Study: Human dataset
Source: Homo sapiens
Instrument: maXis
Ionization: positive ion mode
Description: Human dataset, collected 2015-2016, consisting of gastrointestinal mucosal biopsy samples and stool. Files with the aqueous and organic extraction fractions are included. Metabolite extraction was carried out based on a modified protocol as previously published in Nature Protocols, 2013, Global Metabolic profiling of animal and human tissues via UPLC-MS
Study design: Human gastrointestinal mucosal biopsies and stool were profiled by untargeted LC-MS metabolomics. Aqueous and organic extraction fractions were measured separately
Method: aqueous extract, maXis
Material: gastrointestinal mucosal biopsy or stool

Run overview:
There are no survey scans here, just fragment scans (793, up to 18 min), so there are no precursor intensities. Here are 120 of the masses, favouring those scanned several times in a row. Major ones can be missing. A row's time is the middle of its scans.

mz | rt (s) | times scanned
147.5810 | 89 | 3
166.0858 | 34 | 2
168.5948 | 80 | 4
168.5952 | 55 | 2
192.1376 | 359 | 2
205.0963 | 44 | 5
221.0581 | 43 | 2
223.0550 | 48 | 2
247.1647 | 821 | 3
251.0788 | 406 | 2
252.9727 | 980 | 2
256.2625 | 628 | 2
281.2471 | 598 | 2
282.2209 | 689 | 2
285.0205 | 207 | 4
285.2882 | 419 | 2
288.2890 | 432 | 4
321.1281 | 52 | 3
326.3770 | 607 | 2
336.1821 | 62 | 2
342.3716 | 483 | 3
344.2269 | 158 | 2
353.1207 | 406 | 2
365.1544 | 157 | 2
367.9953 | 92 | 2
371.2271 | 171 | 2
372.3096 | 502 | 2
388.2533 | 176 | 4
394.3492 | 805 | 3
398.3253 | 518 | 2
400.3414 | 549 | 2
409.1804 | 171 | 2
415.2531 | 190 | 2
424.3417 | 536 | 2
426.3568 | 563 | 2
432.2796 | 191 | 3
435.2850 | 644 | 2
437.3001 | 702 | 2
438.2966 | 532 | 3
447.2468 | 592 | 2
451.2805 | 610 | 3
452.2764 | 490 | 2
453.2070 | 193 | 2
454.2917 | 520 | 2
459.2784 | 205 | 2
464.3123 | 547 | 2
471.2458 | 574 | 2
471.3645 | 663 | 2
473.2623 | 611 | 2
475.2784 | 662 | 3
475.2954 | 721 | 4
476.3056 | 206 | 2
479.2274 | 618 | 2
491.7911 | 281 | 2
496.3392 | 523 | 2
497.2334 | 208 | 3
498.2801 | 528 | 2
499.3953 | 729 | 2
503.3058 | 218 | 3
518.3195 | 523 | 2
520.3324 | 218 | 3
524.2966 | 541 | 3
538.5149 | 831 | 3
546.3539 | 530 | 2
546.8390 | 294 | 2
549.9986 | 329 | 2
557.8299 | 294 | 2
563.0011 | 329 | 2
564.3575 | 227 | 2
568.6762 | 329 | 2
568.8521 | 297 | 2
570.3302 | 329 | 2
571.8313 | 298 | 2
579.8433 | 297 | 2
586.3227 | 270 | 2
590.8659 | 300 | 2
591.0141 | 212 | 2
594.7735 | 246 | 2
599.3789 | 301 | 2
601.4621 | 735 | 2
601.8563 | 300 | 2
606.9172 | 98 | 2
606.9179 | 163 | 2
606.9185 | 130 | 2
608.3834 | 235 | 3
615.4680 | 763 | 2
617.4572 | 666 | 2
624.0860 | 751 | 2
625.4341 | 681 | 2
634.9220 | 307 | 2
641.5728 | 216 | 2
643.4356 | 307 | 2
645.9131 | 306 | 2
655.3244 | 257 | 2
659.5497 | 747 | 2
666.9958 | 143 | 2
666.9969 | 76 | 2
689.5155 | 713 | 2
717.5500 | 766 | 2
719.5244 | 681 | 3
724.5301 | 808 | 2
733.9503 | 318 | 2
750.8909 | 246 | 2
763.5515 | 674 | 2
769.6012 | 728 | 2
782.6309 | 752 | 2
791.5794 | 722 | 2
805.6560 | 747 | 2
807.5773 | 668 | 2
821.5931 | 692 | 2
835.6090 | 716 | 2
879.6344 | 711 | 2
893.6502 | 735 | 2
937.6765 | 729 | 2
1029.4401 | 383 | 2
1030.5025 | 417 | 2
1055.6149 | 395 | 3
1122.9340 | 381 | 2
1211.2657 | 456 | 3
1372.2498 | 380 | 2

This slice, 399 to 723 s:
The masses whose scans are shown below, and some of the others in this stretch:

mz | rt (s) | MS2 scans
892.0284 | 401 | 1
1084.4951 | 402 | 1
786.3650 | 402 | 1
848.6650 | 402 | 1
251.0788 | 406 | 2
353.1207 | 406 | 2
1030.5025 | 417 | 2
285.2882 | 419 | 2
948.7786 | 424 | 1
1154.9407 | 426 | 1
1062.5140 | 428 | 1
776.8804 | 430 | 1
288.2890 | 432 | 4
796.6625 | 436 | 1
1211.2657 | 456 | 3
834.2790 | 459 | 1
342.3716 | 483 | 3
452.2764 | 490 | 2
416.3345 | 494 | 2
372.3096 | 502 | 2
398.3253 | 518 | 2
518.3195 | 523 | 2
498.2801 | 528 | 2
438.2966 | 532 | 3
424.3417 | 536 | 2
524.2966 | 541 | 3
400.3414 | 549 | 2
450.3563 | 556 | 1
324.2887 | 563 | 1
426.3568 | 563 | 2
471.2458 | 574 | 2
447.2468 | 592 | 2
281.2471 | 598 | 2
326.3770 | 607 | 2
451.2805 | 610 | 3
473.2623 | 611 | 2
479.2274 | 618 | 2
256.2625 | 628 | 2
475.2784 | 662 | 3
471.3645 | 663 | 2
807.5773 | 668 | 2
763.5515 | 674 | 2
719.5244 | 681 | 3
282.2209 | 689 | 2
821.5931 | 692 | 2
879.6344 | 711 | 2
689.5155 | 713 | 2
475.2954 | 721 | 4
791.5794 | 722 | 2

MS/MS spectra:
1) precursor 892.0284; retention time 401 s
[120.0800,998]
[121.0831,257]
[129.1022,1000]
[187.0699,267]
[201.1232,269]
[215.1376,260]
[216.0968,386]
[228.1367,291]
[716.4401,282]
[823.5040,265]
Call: Formula: undetermined. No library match.

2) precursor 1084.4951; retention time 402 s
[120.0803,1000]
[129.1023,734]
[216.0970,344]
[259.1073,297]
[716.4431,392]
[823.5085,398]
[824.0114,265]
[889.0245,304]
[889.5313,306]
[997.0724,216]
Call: Low-mass fragments fit 120.0803 C8H10N+. Formula: undetermined. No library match.

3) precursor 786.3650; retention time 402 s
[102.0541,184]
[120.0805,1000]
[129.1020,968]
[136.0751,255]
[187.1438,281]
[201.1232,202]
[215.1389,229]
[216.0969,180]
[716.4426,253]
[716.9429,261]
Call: Low-mass fragments fit 120.0805 C8H10N+, 102.0541 C4H8NO2+. Formula: undetermined. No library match.

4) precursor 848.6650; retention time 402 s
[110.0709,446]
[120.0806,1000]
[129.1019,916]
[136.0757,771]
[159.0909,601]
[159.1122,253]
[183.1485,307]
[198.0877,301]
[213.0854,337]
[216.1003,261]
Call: Low-mass fragments fit 120.0806 C8H10N+. Formula: undetermined. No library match.

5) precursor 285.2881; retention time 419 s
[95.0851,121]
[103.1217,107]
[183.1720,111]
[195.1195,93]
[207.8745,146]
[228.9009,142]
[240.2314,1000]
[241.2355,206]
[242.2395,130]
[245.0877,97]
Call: Losses from the precursor: C2H7N to 240.2314. Low-mass fragments fit 103.1217 C5H15N2+. Formula: undetermined. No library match.

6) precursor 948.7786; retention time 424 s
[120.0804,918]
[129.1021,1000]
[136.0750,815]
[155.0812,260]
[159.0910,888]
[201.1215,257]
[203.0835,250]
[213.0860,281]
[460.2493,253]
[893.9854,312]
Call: Low-mass fragments fit 120.0804 C8H10N+. Formula: undetermined. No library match.

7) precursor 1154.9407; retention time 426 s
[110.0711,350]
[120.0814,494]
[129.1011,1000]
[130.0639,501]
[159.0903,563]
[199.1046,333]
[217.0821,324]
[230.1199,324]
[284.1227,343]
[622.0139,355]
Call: Low-mass fragments fit 120.0814 C8H10N+. Formula: undetermined. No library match.

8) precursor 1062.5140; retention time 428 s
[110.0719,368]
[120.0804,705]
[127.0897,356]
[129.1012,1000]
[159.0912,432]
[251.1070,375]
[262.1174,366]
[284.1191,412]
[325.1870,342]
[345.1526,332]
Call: Low-mass fragments fit 120.0804 C8H10N+. Formula: undetermined. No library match.

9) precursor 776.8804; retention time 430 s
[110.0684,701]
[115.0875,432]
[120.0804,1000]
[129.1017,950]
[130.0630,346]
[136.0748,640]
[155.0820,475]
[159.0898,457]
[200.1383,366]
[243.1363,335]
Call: Low-mass fragments fit 120.0804 C8H10N+, 115.0875 C5H11N2O+. Formula: undetermined. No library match.

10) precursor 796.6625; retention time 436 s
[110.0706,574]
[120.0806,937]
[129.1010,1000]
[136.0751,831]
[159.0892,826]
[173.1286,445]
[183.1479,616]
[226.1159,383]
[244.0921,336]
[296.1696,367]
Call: Low-mass fragments fit 120.0806 C8H10N+. Formula: undetermined. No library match.

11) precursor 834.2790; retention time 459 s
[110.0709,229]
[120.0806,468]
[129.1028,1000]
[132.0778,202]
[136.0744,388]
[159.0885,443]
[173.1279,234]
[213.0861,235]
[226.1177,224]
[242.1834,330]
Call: Low-mass fragments fit 129.1028 C6H13N2O+, 120.0806 C8H10N+. Formula: undetermined. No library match.

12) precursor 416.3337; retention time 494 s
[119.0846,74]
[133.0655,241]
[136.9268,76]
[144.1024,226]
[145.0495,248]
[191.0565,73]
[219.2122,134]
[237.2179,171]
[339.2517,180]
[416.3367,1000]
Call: Low-mass fragments fit 144.1024 C7H14NO2+. Formula: undetermined. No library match.

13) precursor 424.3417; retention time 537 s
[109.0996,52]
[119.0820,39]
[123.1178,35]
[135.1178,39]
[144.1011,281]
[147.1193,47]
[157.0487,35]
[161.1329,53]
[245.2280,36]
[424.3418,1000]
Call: Ion formula C25H46NO4+; adduct and structure open. Confidence 1.00. Likely class: Fatty Acyls.
Assigned peaks: m/z 109.0996 C8H13+; m/z 123.1178 C9H15+; m/z 144.1011 C7H14NO2+; m/z 157.0487 C7H9O4+; m/z 161.1329 C12H17+; m/z 424.3418 C25H46NO4+ precursor

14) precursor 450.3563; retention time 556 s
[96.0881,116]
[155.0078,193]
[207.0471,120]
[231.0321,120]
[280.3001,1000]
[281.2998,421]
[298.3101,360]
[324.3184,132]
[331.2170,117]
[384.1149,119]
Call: Tentative composition C27H48NO4+. Some main peaks are unassigned, so the spectrum may be mixed.

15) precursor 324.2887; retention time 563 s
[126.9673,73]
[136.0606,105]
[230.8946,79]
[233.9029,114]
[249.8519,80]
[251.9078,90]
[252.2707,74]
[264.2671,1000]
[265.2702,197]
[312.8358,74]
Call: Ion formula C20H38NO2+; adduct and structure open. Confidence 0.94.
Assigned peaks: m/z 264.2671 C18H34N+ (loss of C2H4O2)

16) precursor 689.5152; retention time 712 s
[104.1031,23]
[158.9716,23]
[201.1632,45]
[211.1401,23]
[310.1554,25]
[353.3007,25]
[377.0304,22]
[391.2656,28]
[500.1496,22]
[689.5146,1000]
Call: Tentative composition C38H74O8P+. Another ion of the same compound would help confirm this.

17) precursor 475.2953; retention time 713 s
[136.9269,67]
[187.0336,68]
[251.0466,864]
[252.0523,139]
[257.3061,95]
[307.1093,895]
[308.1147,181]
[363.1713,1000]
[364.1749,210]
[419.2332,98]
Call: C28H44O4P+; most likely C28H43O4P as [M+H]+. No structure assigned. Confidence 0.94.
Candidates for C28H43O4P [M+H]+, with the chance of each: 39% bis(2,4-ditert-butylphenyl) hydrogen phosphate, CC(C)(C)c1ccc(OP(=O)(O)Oc2ccc(C(C)(C)C)cc2C(C)(C)C)c(C(C)(C)C)c1; 61% none of these
Assigned peaks: m/z 307.1093 C16H20O4P+ (loss of C12H24); m/z 363.1713 C20H28O4P+ (loss of C8H16); m/z 419.2332 C24H36O4P+ (loss of C4H8)

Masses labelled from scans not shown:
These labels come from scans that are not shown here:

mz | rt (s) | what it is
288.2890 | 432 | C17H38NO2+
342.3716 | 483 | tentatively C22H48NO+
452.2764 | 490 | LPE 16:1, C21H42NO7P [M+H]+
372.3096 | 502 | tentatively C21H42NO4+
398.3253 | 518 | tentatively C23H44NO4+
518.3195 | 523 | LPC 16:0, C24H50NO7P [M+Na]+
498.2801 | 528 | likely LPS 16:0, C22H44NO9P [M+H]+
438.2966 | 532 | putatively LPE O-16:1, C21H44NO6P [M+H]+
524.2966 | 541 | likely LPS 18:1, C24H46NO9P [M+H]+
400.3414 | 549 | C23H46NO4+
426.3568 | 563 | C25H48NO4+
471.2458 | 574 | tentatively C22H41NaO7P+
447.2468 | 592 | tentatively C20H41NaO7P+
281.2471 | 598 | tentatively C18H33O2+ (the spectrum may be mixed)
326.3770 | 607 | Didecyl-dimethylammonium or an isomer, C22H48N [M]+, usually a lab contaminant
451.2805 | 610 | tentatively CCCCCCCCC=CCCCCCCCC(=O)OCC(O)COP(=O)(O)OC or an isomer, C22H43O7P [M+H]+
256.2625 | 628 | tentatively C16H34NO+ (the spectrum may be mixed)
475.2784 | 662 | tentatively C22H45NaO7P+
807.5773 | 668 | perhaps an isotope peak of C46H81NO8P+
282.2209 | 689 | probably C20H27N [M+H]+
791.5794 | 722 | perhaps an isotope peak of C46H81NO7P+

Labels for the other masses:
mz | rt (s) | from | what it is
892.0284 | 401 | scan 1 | unknown
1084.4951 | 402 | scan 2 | unknown
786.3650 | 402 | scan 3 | unknown
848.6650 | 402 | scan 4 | unknown
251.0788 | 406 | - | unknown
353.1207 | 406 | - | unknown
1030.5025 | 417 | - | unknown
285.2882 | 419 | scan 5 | unknown
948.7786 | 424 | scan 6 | unknown
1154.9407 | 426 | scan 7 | unknown
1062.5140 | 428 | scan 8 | unknown
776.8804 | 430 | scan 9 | unknown
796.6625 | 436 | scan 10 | unknown
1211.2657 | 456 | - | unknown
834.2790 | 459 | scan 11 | unknown
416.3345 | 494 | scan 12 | unknown
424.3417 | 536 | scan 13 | C25H46NO4+
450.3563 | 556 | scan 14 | tentatively C27H48NO4+ (the spectrum may be mixed)
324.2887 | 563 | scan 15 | C20H38NO2+
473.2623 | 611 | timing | probably [M+Na]+ of the molecule that gives 451.2805 (tentatively CCCCCCCCC=CCCCCCCCC(=O)OCC(O)COP(=O)(O)OC or an isomer)
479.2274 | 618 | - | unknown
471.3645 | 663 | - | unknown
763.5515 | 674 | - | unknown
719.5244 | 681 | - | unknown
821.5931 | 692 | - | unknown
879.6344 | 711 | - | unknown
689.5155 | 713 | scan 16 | tentatively C38H74O8P+
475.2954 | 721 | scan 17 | probably C28H43O4P [M+H]+

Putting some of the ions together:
- At 610 s, 2 masses probably come from one molecule, tentatively CCCCCCCCC=CCCCCCCCC(=O)OCC(O)COP(=O)(O)OC or an isomer (C22H43O7P): 451.2805 [M+H]+ and 473.2623 [M+Na]+.